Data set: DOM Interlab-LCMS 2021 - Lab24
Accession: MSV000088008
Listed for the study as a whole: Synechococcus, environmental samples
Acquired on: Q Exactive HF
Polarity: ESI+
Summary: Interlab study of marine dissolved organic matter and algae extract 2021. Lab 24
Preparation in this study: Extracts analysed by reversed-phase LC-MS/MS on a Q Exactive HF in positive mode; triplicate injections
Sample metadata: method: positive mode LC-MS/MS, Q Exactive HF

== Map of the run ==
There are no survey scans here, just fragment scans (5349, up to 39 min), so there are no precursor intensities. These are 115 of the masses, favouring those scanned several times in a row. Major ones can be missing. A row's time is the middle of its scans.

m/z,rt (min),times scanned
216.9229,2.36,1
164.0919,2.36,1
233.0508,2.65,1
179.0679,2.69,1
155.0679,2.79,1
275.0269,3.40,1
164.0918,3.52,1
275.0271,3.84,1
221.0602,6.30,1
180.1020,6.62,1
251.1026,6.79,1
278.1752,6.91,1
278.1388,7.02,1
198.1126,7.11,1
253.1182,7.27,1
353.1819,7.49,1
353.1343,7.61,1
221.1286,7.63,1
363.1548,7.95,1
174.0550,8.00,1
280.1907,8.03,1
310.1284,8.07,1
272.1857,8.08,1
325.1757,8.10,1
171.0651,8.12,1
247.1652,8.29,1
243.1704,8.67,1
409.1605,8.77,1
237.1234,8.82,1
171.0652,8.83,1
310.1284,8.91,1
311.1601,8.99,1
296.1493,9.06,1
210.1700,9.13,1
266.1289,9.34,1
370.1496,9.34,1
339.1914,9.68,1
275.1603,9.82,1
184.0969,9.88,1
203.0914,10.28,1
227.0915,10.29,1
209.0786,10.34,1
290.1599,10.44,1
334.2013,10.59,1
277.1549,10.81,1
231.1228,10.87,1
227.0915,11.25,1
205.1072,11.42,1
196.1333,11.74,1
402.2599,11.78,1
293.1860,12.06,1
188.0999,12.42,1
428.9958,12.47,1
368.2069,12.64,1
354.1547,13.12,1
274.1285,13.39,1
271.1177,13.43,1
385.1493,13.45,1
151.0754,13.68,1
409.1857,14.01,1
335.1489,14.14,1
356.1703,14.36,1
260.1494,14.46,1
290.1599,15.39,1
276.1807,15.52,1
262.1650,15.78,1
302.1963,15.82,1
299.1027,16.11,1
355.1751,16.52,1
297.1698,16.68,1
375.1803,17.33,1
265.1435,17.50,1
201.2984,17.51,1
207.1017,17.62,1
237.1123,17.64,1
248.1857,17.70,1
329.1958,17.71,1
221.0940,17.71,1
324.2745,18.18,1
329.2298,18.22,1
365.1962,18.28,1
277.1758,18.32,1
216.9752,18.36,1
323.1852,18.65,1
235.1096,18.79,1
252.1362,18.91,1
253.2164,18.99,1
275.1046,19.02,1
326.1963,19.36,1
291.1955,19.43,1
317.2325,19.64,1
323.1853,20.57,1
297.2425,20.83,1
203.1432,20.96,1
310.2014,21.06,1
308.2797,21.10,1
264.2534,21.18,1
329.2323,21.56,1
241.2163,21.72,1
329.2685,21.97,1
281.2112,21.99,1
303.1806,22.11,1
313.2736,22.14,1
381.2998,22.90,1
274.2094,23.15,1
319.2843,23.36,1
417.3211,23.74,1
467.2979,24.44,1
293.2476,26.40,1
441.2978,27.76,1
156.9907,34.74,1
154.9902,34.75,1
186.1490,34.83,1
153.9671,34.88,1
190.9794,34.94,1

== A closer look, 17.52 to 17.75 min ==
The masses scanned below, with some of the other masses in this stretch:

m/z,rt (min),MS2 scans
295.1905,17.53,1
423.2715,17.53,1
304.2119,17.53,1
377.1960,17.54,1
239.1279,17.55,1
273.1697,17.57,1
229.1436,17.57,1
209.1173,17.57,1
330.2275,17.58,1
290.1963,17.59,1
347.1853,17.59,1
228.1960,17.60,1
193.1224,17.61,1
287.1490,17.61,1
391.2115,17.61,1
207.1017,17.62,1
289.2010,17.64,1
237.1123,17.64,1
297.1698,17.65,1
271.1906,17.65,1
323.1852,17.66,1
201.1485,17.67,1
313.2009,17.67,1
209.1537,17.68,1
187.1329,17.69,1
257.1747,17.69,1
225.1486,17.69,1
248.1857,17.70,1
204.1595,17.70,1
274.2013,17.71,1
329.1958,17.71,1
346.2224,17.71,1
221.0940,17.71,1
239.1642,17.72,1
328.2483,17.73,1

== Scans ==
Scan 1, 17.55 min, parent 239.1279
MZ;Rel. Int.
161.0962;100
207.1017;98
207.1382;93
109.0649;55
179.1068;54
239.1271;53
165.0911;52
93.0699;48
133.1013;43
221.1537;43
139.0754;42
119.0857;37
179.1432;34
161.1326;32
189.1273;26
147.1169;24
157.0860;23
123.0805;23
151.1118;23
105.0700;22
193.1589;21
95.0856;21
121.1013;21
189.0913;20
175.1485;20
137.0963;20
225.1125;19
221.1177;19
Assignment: The ion is C13H19O4+. Confidence 0.99.
Assigned peaks: 239.1271 = precursor; 225.1125 = C12H17O4+ (CH2 lost); 221.1177 = C13H17O3+ (H2O lost); 207.1017 = C12H15O3+ (CH4O lost); 189.0913 = C12H13O2+; 179.1068 = C11H15O2+ (C2H4O2 lost); 165.0911 = C10H13O2+ (C3H6O2 lost); 161.1326 = C12H17+ (CH2O4 lost); 161.0962 = C11H13O+ (C2H6O3 lost); 157.0860 = C8H13O3+ (C5H6O lost); 151.1118 = C10H15O+ (C3H4O3 lost); 147.1169 = C11H15+ (C2H4O4 lost); 139.0754 = C8H11O2+ (C5H8O2 lost); 137.0963 = C9H13O+ (C4H6O3 lost); 133.1013 = C10H13+ (C3H6O4 lost); 123.0805 = C8H11O+ (C5H8O3 lost); 121.1013 = C9H13+ (C4H6O4 lost); 119.0857 = C9H11+ (C4H8O4 lost); 109.0649 = C7H9O+ (C6H10O3 lost); 105.0700 = C8H9+ (C5H10O4 lost); 95.0856 = C7H11+ (C6H8O4 lost); 93.0699 = C7H9+ (C6H10O4 lost)

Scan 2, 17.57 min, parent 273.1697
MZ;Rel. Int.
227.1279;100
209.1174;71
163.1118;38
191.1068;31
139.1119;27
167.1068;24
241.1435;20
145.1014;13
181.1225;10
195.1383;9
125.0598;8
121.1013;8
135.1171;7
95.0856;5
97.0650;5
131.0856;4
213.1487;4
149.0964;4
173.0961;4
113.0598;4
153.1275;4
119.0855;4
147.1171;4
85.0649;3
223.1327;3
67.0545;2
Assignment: Likely formula C14H24O5 ([M+H]+, ion C14H25O5+). Confidence 1.00.
Assigned peaks: 241.1435 = C13H21O4+ (CH4O lost); 227.1279 = C12H19O4+ (C2H6O lost); 213.1487 = C12H21O3+ (C2H4O2 lost); 209.1174 = C12H17O3+; 195.1383 = C12H19O2+ (C2H6O3 lost); 191.1068 = C12H15O2+; 181.1225 = C11H17O2+ (C3H8O3 lost); 167.1068 = C10H15O2+ (C4H10O3 lost); 163.1118 = C11H15O+; 149.0964 = C10H13O+; 145.1014 = C11H13+; 139.1119 = C9H15O+ (C5H10O4 lost); 135.1171 = C10H15+ (C4H10O5 lost); 131.0856 = C10H11+; 125.0598 = C7H9O2+ (C7H16O3 lost); 121.1013 = C9H13+ (C5H12O5 lost); 97.0650 = C6H9O+ (C8H16O4 lost); 95.0856 = C7H11+ (C7H14O5 lost)

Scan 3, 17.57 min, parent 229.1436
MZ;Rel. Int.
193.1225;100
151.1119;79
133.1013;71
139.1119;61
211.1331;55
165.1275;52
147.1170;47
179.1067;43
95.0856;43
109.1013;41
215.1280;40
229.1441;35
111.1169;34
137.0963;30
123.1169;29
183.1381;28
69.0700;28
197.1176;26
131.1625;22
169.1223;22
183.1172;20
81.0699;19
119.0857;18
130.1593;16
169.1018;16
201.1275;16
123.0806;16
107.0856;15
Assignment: Likely formula C12H20O4 ([M+H]+, ion C12H21O4+). Confidence 0.77.
Assigned peaks: 229.1441 = precursor; 215.1280 = C11H19O4+ (CH2 lost); 211.1331 = C12H19O3+ (H2O lost); 197.1176 = C11H17O3+ (CH4O lost); 193.1225 = C12H17O2+ (2 H2O lost); 183.1381 = C11H19O2+ (CH2O2 lost); 179.1067 = C11H15O2+; 169.1223 = C10H17O2+ (C2H4O2 lost); 165.1275 = C11H17O+ (CH2O2 + H2O lost); 151.1119 = C10H15O+ (C2H6O3 lost); 147.1170 = C11H15+; 139.1119 = C9H15O+ (C3H6O3 lost); 137.0963 = C9H13O+ (C3H8O3 lost); 133.1013 = C10H13+; 123.1169 = C9H15+ (C3H6O4 lost); 123.0806 = C8H11O+ (C4H10O3 lost); 119.0857 = C9H11+; 111.1169 = C8H15+ (C4H6O4 lost); 109.1013 = C8H13+ (C4H8O4 lost); 107.0856 = C8H11+ (C4H10O4 lost); 95.0856 = C7H11+ (C5H10O4 lost); 81.0699 = C6H9+ (C6H12O4 lost); 69.0700 = C5H9+ (C7H12O4 lost)

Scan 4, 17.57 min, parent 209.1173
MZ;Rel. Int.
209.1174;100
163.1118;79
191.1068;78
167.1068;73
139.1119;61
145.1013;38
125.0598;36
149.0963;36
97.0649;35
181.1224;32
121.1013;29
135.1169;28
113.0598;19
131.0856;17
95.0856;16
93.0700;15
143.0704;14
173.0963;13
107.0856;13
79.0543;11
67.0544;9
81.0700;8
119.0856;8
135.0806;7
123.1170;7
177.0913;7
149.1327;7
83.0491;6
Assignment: The ion is C12H17O3+. Confidence 1.00.
Assigned peaks: 209.1174 = precursor; 191.1068 = C12H15O2+ (H2O lost); 181.1224 = C11H17O2+ (CO lost); 177.0913 = C11H13O2+ (CH4O lost); 173.0963 = C12H13O+ (2 H2O lost); 167.1068 = C10H15O2+ (C2H2O lost); 163.1118 = C11H15O+ (CH2O2 lost); 149.0963 = C10H13O+ (C2H4O2 lost); 145.1013 = C11H13+ (CH2O2 + H2O lost); 143.0704 = C7H11O3+ (C5H6 lost); 139.1119 = C9H15O+ (C3H2O2 lost); 135.1169 = C10H15+ (C2H2O3 lost); 135.0806 = C9H11O+ (C3H6O2 lost); 131.0856 = C10H11+ (C2H6O3 lost); 125.0598 = C7H9O2+ (C5H8O lost); 123.1170 = C9H15+ (C3H2O3 lost); 121.1013 = C9H13+ (C3H4O3 lost); 119.0856 = C9H11+ (C3H6O3 lost); 113.0598 = C6H9O2+ (C6H8O lost); 107.0856 = C8H11+ (C4H6O3 lost); 97.0649 = C6H9O+ (C6H8O2 lost); 95.0856 = C7H11+ (C5H6O3 lost); 93.0700 = C7H9+ (C5H8O3 lost); 83.0491 = C5H7O+ (C7H10O2 lost); 81.0700 = C6H9+ (C6H8O3 lost); 79.0543 = C6H7+ (C6H10O3 lost); 67.0544 = C5H7+ (C7H10O3 lost)

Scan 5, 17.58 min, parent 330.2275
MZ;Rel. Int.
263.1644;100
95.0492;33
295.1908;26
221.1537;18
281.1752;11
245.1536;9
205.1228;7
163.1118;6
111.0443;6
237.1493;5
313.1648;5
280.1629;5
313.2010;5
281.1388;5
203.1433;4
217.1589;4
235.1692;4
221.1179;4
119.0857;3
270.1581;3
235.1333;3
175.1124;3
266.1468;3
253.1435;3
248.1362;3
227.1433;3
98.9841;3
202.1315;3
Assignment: Likely formula C17H28O5 ([M+NH4]+, ion C17H32NO5+). Confidence 0.97.
Assigned peaks: 313.2010 = C17H29O5+ (NH3 lost); 295.1908 = C17H27O4+ (H2O + NH3 lost); 281.1752 = C16H25O4+; 263.1644 = C16H23O3+; 245.1536 = C16H21O2+; 237.1493 = C14H21O3+; 221.1537 = C14H21O2+; 203.1433 = C14H19O+; 163.1118 = C11H15O+; 111.0443 = C6H7O2+; 95.0492 = C6H7O+

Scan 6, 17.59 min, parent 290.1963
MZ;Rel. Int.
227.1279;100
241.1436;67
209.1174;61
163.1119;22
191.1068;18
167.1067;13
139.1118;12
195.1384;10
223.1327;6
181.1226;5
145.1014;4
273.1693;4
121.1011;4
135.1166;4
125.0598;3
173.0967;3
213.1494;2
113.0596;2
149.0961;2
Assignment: The ion is C14H28NO5+. Confidence 1.00.
Assigned peaks: 273.1693 = C14H25O5+ (NH3 lost); 241.1436 = C13H21O4+; 227.1279 = C12H19O4+; 223.1327 = C13H19O3+; 209.1174 = C12H17O3+; 195.1384 = C12H19O2+; 191.1068 = C12H15O2+; 181.1226 = C11H17O2+; 163.1119 = C11H15O+; 145.1014 = C11H13+; 139.1118 = C9H15O+ (C5H13NO4 lost); 121.1011 = C9H13+

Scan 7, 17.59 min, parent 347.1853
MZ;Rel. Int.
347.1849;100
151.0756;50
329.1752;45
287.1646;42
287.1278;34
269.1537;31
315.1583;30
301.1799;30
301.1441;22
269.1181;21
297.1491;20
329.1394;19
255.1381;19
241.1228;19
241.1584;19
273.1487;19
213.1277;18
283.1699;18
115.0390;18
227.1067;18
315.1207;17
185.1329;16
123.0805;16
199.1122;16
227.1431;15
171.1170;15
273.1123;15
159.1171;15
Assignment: The ion is C20H27O5+. Confidence 0.99.
Assigned peaks: 347.1849 = precursor; 329.1752 = C20H25O4+ (H2O lost); 301.1799 = C19H25O3+ (CH2O2 lost); 301.1441 = C18H21O4+ (C2H6O lost); 297.1491 = C19H21O3+; 287.1646 = C18H23O3+ (C2H4O2 lost); 287.1278 = C17H19O4+ (C3H8O lost); 283.1699 = C19H23O2+ (CH2O2 + H2O lost); 273.1487 = C17H21O3+ (C3H6O2 lost); 273.1123 = C16H17O4+ (C4H10O lost); 269.1537 = C18H21O2+ (C2H6O3 lost); 269.1181 = C17H17O3+; 255.1381 = C17H19O2+ (C3H8O3 lost); 241.1584 = C17H21O+ (C3H6O4 lost); 241.1228 = C16H17O2+ (C4H10O3 lost); 227.1431 = C16H19O+ (C4H8O4 lost); 227.1067 = C15H15O2+ (C5H12O3 lost); 213.1277 = C15H17O+ (C5H10O4 lost); 199.1122 = C14H15O+ (C6H12O4 lost); 185.1329 = C14H17+ (C6H10O5 lost); 171.1170 = C13H15+ (C7H12O5 lost); 159.1171 = C12H15+ (C8H12O5 lost); 151.0756 = C9H11O2+ (C11H16O3 lost); 123.0805 = C8H11O+; 115.0390 = C5H7O3+

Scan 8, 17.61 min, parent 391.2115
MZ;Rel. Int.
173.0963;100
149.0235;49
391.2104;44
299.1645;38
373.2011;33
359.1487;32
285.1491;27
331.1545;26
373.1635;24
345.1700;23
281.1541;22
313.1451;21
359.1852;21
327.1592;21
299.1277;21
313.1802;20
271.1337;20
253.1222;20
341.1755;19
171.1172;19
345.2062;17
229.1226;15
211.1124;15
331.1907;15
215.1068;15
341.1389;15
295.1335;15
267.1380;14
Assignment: The ion is C22H31O6+. Confidence 1.00.
Assigned peaks: 391.2104 = precursor; 373.2011 = C22H29O5+ (H2O lost); 359.1852 = C21H27O5+ (CH4O lost); 345.2062 = C21H29O4+ (CH2O2 lost); 345.1700 = C20H25O5+ (C2H6O lost); 341.1755 = C21H25O4+; 331.1907 = C20H27O4+ (C2H4O2 lost); 331.1545 = C19H23O5+ (C3H8O lost); 327.1592 = C20H23O4+; 313.1802 = C20H25O3+ (C2H6O3 lost); 299.1645 = C19H23O3+ (C3H8O3 lost); 295.1335 = C19H19O3+; 285.1491 = C18H21O3+ (C4H10O3 lost); 281.1541 = C19H21O2+; 271.1337 = C17H19O3+ (C5H12O3 lost); 229.1226 = C15H17O2+ (C7H14O4 lost); 215.1068 = C14H15O2+ (C8H16O4 lost); 211.1124 = C15H15O+ (C7H16O5 lost); 173.0963 = C12H13O+; 171.1172 = C13H15+; 149.0235 = C8H5O3+

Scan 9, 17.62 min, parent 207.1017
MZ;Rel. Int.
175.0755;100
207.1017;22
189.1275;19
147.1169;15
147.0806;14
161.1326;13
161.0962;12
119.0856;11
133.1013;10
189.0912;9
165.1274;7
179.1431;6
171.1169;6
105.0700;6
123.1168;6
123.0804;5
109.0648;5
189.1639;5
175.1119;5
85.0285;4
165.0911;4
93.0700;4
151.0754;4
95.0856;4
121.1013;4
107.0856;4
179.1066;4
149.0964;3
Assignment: The ion is C12H15O3+. Confidence 0.99.
Assigned peaks: 207.1017 = precursor; 189.0912 = C12H13O2+ (H2O lost); 175.0755 = C11H11O2+ (CH4O lost); 165.0911 = C10H13O2+ (C2H2O lost); 161.0962 = C11H13O+ (CH2O2 lost); 147.0806 = C10H11O+ (C2H4O2 lost); 133.1013 = C10H13+ (C2H2O3 lost); 123.1168 = C9H15+ (C3O3 lost); 123.0804 = C8H11O+ (C4H4O2 lost); 119.0856 = C9H11+ (C3H4O3 lost); 109.0648 = C7H9O+ (C5H6O2 lost); 105.0700 = C8H9+ (C4H6O3 lost); 93.0700 = C7H9+ (C5H6O3 lost); 85.0285 = C4H5O2+ (C8H10O lost)

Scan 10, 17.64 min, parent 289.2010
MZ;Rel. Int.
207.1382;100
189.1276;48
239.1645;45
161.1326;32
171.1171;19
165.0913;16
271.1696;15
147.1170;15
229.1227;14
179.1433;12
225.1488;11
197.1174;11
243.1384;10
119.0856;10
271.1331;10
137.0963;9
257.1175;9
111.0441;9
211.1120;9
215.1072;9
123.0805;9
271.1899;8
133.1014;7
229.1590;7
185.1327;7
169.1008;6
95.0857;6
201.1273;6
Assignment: Likely formula C15H28O5 ([M+H]+, ion C15H29O5+). Confidence 0.97.
Assigned peaks: 271.1899 = C15H27O4+ (H2O lost); 239.1645 = C14H23O3+; 225.1488 = C13H21O3+; 207.1382 = C13H19O2+; 201.1273 = C14H17O+; 189.1276 = C13H17O+; 185.1327 = C14H17+; 179.1433 = C12H19O+; 171.1171 = C13H15+; 161.1326 = C12H17+; 147.1170 = C11H15+; 137.0963 = C9H13O+; 133.1014 = C10H13+; 123.0805 = C8H11O+; 119.0856 = C9H11+; 111.0441 = C6H7O2+; 95.0857 = C7H11+ (C8H18O5 lost)

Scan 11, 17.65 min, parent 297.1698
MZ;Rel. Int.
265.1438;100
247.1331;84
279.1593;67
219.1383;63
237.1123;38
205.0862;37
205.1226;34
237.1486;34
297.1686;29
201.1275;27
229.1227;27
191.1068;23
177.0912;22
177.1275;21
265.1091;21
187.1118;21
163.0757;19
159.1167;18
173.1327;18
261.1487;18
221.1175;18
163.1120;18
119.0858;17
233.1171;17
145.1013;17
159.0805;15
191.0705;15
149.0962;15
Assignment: Likely formula C16H24O5 ([M+H]+, ion C16H25O5+). Confidence 0.75.
Assigned peaks: 297.1686 = precursor; 279.1593 = C16H23O4+ (H2O lost); 265.1438 = C15H21O4+ (CH4O lost); 261.1487 = C16H21O3+ (2 H2O lost); 247.1331 = C15H19O3+; 237.1486 = C14H21O3+ (C2H4O2 lost); 237.1123 = C13H17O4+ (C3H8O lost); 233.1171 = C14H17O3+; 229.1227 = C15H17O2+; 221.1175 = C13H17O3+ (C3H8O2 lost); 219.1383 = C14H19O2+ (C2H6O3 lost); 205.1226 = C13H17O2+ (C3H8O3 lost); 201.1275 = C14H17O+; 191.1068 = C12H15O2+ (C4H10O3 lost); 187.1118 = C13H15O+; 177.1275 = C12H17O+ (C4H8O4 lost); 177.0912 = C11H13O2+ (C5H12O3 lost); 173.1327 = C13H17+ (C3H8O5 lost); 163.1120 = C11H15O+ (C5H10O4 lost); 163.0757 = C10H11O2+ (C6H14O3 lost); 159.1167 = C12H15+ (C4H10O5 lost); 159.0805 = C11H11O+; 149.0962 = C10H13O+ (C6H12O4 lost); 145.1013 = C11H13+ (C5H12O5 lost); 119.0858 = C9H11+ (C7H14O5 lost)

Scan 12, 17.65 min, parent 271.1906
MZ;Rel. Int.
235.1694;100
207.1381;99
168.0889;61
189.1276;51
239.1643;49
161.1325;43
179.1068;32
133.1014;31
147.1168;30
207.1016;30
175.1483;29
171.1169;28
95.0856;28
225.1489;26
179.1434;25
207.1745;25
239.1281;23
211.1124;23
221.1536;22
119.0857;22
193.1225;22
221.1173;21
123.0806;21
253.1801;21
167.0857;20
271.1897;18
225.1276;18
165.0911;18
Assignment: The ion is C15H27O4+. Confidence 1.00.
Assigned peaks: 271.1897 = precursor; 253.1801 = C15H25O3+ (H2O lost); 239.1643 = C14H23O3+ (CH4O lost); 235.1694 = C15H23O2+ (2 H2O lost); 225.1489 = C13H21O3+ (C2H6O lost); 221.1536 = C14H21O2+; 207.1745 = C14H23O+ (CH2O2 + H2O lost); 207.1381 = C13H19O2+; 193.1225 = C12H17O2+; 189.1276 = C13H17O+; 179.1434 = C12H19O+ (C3H8O3 lost); 175.1483 = C13H19+; 171.1169 = C13H15+; 161.1325 = C12H17+; 147.1168 = C11H15+; 133.1014 = C10H13+; 123.0806 = C8H11O+ (C7H16O3 lost); 119.0857 = C9H11+; 95.0856 = C7H11+ (C8H16O4 lost)

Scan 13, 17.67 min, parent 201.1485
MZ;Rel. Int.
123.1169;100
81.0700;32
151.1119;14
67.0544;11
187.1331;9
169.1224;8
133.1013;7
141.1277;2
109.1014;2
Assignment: Likely formula C11H20O3 ([M+H]+, ion C11H21O3+). Confidence 0.96.
Assigned peaks: 187.1331 = C10H19O3+ (CH2 lost); 169.1224 = C10H17O2+ (CH4O lost); 151.1119 = C10H15O+; 133.1013 = C10H13+; 123.1169 = C9H15+ (C2H6O3 lost); 81.0700 = C6H9+ (C5H12O3 lost); 67.0544 = C5H7+ (C6H14O3 lost)

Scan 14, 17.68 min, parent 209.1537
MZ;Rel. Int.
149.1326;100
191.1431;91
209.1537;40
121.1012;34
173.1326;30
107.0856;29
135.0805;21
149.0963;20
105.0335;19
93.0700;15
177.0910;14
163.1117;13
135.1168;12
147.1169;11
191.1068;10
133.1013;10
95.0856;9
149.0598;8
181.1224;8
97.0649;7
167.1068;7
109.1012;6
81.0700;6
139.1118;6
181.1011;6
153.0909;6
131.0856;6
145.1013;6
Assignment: The ion is C13H21O2+. Confidence 1.00.
Assigned peaks: 209.1537 = precursor; 191.1431 = C13H19O+ (H2O lost); 181.1224 = C11H17O2+ (C2H4 lost); 173.1326 = C13H17+ (2 H2O lost); 167.1068 = C10H15O2+ (C3H6 lost); 163.1117 = C11H15O+ (C2H6O lost); 153.0909 = C9H13O2+ (C4H8 lost); 149.1326 = C11H17+ (C2H4O2 lost); 149.0963 = C10H13O+ (C3H8O lost); 147.1169 = C11H15+ (C2H6O2 lost); 145.1013 = C11H13+; 139.1118 = C9H15O+ (C4H6O lost); 135.1168 = C10H15+ (C3H6O2 lost); 135.0805 = C9H11O+ (C4H10O lost); 133.1013 = C10H13+ (C3H8O2 lost); 131.0856 = C10H11+; 121.1012 = C9H13+ (C4H8O2 lost); 109.1012 = C8H13+ (C5H8O2 lost); 107.0856 = C8H11+ (C5H10O2 lost); 105.0335 = C7H5O+; 97.0649 = C6H9O+ (C7H12O lost); 95.0856 = C7H11+ (C6H10O2 lost); 93.0700 = C7H9+ (C6H12O2 lost); 81.0700 = C6H9+ (C7H12O2 lost)

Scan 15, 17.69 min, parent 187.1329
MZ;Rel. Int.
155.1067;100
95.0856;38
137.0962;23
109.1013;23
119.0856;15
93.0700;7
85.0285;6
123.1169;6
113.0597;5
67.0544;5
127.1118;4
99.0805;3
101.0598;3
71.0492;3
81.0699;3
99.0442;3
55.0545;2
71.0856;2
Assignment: The ion is C10H19O3+. May be an in-source fragment. Confidence 1.00.
Assigned peaks: 155.1067 = C9H15O2+ (CH4O lost); 137.0962 = C9H13O+; 123.1169 = C9H15+ (CH2O2 + H2O lost); 119.0856 = C9H11+; 113.0597 = C6H9O2+ (C4H10O lost); 109.1013 = C8H13+ (C2H6O3 lost); 95.0856 = C7H11+ (C3H8O3 lost); 93.0700 = C7H9+; 85.0285 = C4H5O2+ (C6H14O lost); 67.0544 = C5H7+ (C5H12O3 lost)

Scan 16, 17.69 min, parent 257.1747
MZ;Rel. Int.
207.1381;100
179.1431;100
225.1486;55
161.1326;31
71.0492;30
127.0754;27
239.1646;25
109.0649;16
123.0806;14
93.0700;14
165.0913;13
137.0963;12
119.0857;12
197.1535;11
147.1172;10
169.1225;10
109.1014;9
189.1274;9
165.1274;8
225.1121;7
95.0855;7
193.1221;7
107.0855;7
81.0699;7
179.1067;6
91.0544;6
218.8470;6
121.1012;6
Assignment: The ion is C14H25O4+. Confidence 1.00.
Assigned peaks: 239.1646 = C14H23O3+ (H2O lost); 225.1486 = C13H21O3+ (CH4O lost); 207.1381 = C13H19O2+; 197.1535 = C12H21O2+ (C2H4O2 lost); 193.1221 = C12H17O2+; 189.1274 = C13H17O+; 179.1431 = C12H19O+ (C2H6O3 lost); 179.1067 = C11H15O2+; 169.1225 = C10H17O2+ (C4H8O2 lost); 165.1274 = C11H17O+ (C3H8O3 lost); 161.1326 = C12H17+; 147.1172 = C11H15+; 137.0963 = C9H13O+ (C5H12O3 lost); 127.0754 = C7H11O2+ (C7H14O2 lost); 123.0806 = C8H11O+ (C6H14O3 lost); 121.1012 = C9H13+ (C5H12O4 lost); 119.0857 = C9H11+; 109.1014 = C8H13+ (C6H12O4 lost); 109.0649 = C7H9O+ (C7H16O3 lost); 107.0855 = C8H11+ (C6H14O4 lost); 95.0855 = C7H11+ (C7H14O4 lost); 93.0700 = C7H9+ (C7H16O4 lost); 91.0544 = C7H7+; 81.0699 = C6H9+ (C8H16O4 lost); 71.0492 = C4H7O+ (C10H18O3 lost)

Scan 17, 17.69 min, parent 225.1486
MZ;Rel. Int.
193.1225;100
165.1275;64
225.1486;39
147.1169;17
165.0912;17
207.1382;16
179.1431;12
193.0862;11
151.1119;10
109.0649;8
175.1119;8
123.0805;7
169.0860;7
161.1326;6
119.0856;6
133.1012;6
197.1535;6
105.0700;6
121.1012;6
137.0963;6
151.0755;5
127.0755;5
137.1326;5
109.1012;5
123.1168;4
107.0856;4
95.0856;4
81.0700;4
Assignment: The ion is C13H21O3+. Confidence 1.00.
Assigned peaks: 225.1486 = precursor; 207.1382 = C13H19O2+ (H2O lost); 197.1535 = C12H21O2+ (CO lost); 193.1225 = C12H17O2+ (CH4O lost); 179.1431 = C12H19O+ (CH2O2 lost); 175.1119 = C12H15O+; 169.0860 = C9H13O3+ (C4H8 lost); 165.1275 = C11H17O+ (C2H4O2 lost); 165.0912 = C10H13O2+ (C3H8O lost); 161.1326 = C12H17+ (CH2O2 + H2O lost); 151.1119 = C10H15O+ (C3H6O2 lost); 151.0755 = C9H11O2+ (C4H10O lost); 147.1169 = C11H15+ (C2H6O3 lost); 137.1326 = C10H17+ (C3H4O3 lost); 137.0963 = C9H13O+ (C4H8O2 lost); 133.1012 = C10H13+ (C3H8O3 lost); 127.0755 = C7H11O2+ (C6H10O lost); 123.1168 = C9H15+ (C4H6O3 lost); 123.0805 = C8H11O+ (C5H10O2 lost); 121.1012 = C9H13+ (C4H8O3 lost); 119.0856 = C9H11+ (C4H10O3 lost); 109.1012 = C8H13+ (C5H8O3 lost); 109.0649 = C7H9O+ (C6H12O2 lost); 107.0856 = C8H11+ (C5H10O3 lost); 105.0700 = C8H9+ (C5H12O3 lost)

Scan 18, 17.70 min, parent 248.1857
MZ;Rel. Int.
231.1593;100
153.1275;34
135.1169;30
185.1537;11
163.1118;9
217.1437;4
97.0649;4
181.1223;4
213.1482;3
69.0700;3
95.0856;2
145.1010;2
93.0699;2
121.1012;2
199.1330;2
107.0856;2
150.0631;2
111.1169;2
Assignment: Likely formula C12H22O4 ([M+NH4]+, ion C12H26NO4+). Confidence 0.99.
Assigned peaks: 231.1593 = C12H23O4+ (NH3 lost); 217.1437 = C11H21O4+ (CH5N lost); 185.1537 = C11H21O2+ (CH5NO2 lost); 163.1118 = C11H15O+; 153.1275 = C10H17O+; 135.1169 = C10H15+; 97.0649 = C6H9O+

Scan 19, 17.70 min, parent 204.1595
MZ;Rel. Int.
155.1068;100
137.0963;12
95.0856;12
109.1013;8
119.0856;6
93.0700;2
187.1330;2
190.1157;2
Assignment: The ion is C10H22NO3+. Confidence 1.00.
Assigned peaks: 155.1068 = C9H15O2+; 137.0963 = C9H13O+; 119.0856 = C9H11+; 109.1013 = C8H13+; 95.0856 = C7H11+

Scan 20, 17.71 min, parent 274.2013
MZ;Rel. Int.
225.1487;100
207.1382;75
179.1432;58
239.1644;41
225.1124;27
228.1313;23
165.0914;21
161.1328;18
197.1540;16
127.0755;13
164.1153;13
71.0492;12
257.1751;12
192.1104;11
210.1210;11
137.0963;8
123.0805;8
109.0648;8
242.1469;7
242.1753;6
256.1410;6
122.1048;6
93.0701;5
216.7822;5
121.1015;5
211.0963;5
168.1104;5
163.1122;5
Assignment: Likely formula C14H24O4 ([M+NH4]+, ion C14H28NO4+). Confidence 0.95.
Assigned peaks: 257.1751 = C14H25O4+ (NH3 lost); 242.1753 = C13H24NO3+ (CH4O lost); 239.1644 = C14H23O3+ (H2O + NH3 lost); 225.1487 = C13H21O3+; 207.1382 = C13H19O2+; 197.1540 = C12H21O2+ (C2H7NO2 lost); 179.1432 = C12H19O+; 163.1122 = C11H15O+; 161.1328 = C12H17+; 137.0963 = C9H13O+; 127.0755 = C7H11O2+ (C7H17NO2 lost); 123.0805 = C8H11O+; 121.1015 = C9H13+; 109.0648 = C7H9O+; 93.0701 = C7H9+; 71.0492 = C4H7O+

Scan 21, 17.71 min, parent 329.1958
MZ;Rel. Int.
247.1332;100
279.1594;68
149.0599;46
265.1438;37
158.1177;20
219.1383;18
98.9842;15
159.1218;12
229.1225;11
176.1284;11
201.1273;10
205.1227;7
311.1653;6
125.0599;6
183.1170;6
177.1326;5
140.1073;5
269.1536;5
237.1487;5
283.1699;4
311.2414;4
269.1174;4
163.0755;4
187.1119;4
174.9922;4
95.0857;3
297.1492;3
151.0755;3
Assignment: Likely formula C17H28O6 ([M+H]+, ion C17H29O6+). Confidence 0.92.
Assigned peaks: 279.1594 = C16H23O4+; 265.1438 = C15H21O4+; 247.1332 = C15H19O3+; 237.1487 = C14H21O3+ (C3H8O3 lost); 229.1225 = C15H17O2+; 219.1383 = C14H19O2+; 201.1273 = C14H17O+; 183.1170 = C14H15+; 149.0599 = C9H9O2+; 125.0599 = C7H9O2+

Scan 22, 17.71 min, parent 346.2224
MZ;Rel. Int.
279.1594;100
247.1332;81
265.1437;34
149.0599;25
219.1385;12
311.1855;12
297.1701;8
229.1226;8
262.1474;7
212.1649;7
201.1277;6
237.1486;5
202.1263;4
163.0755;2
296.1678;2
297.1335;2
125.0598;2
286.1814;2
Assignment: Comes out with scan 21, and together they fit one molecule, C17H28O6, as [M+H]+ there and [M+NH4]+ here. The ion is then C17H32NO6+.
Assigned peaks: 311.1855 = C17H27O5+ (H2O + NH3 lost); 297.1701 = C16H25O5+; 279.1594 = C16H23O4+; 265.1437 = C15H21O4+; 247.1332 = C15H19O3+; 237.1486 = C14H21O3+; 229.1226 = C15H17O2+; 219.1385 = C14H19O2+; 212.1649 = C12H22NO2+ (C5H10O4 lost); 201.1277 = C14H17O+; 149.0599 = C9H9O2+

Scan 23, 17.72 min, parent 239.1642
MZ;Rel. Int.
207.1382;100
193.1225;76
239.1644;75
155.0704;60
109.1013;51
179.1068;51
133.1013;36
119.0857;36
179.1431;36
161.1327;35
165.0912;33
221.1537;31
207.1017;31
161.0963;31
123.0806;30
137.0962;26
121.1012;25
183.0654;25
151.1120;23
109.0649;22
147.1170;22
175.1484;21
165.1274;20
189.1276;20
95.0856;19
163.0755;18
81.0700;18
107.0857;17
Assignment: The ion is C14H23O3+. Confidence 1.00.
Assigned peaks: 239.1644 = precursor; 221.1537 = C14H21O2+ (H2O lost); 207.1382 = C13H19O2+ (CH4O lost); 193.1225 = C12H17O2+ (C2H6O lost); 189.1276 = C13H17O+; 179.1431 = C12H19O+ (C2H4O2 lost); 179.1068 = C11H15O2+ (C3H8O lost); 175.1484 = C13H19+ (CH2O2 + H2O lost); 165.1274 = C11H17O+ (C3H6O2 lost); 165.0912 = C10H13O2+ (C4H10O lost); 161.1327 = C12H17+ (C2H6O3 lost); 161.0963 = C11H13O+; 155.0704 = C8H11O3+ (C6H12 lost); 151.1120 = C10H15O+ (C4H8O2 lost); 147.1170 = C11H15+ (C3H8O3 lost); 137.0962 = C9H13O+ (C5H10O2 lost); 133.1013 = C10H13+ (C4H10O3 lost); 123.0806 = C8H11O+ (C6H12O2 lost); 121.1012 = C9H13+ (C5H10O3 lost); 119.0857 = C9H11+ (C5H12O3 lost); 109.1013 = C8H13+ (C6H10O3 lost); 109.0649 = C7H9O+ (C7H14O2 lost); 107.0857 = C8H11+ (C6H12O3 lost); 95.0856 = C7H11+ (C7H12O3 lost); 81.0700 = C6H9+ (C8H14O3 lost)

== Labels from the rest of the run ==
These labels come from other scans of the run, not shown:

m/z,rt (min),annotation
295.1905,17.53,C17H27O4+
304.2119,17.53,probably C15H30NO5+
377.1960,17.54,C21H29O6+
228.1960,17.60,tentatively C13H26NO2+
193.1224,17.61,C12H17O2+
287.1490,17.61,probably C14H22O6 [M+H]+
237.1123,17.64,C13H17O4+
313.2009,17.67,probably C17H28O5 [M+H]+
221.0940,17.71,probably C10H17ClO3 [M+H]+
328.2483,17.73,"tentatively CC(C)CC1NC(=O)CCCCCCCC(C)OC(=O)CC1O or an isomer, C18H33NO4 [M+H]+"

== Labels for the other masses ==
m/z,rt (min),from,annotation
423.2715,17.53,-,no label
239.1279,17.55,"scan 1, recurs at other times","C13H19O4+ (perhaps background, or a peak's tail)"
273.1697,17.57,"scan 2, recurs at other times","probably C14H24O5 [M+H]+ (perhaps background, or a peak's tail)"
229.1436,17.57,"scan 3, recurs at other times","probably C12H20O4 [M+H]+ (perhaps background, or a peak's tail)"
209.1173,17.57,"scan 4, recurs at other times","C12H17O3+ (perhaps background, or a peak's tail)"
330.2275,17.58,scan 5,probably C17H28O5 [M+NH4]+
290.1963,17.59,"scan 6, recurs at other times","C14H28NO5+ (perhaps background, or a peak's tail)"
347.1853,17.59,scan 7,C20H27O5+
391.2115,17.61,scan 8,C22H31O6+
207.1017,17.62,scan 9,C12H15O3+
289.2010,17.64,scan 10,probably C15H28O5 [M+H]+
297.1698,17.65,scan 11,probably C16H24O5 [M+H]+
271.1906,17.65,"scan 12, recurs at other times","C15H27O4+ (perhaps background, or a peak's tail)"
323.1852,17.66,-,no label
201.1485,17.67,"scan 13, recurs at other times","probably C11H20O3 [M+H]+ (perhaps background, or a peak's tail)"
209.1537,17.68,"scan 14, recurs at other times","C13H21O2+ (perhaps background, or a peak's tail)"
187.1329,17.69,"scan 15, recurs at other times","C10H19O3+ (perhaps background, or a peak's tail)"
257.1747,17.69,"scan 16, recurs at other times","C14H25O4+ (perhaps background, or a peak's tail)"
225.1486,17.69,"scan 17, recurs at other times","C13H21O3+ (perhaps background, or a peak's tail)"
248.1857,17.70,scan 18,probably C12H22O4 [M+NH4]+
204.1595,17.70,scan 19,C10H22NO3+
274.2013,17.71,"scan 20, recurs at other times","probably C14H24O4 [M+NH4]+ (perhaps background, or a peak's tail)"
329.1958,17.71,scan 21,probably C17H28O6 [M+H]+
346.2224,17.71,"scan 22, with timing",probably [M+NH4]+ of the molecule that gives 329.1958 (C17H28O6)
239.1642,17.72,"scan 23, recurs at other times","C14H23O3+ (perhaps background, or a peak's tail)"

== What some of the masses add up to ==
- At 17.71 min, 2 masses probably come from one molecule, C17H28O6: 329.1958 [M+H]+ and 346.2224 [M+NH4]+.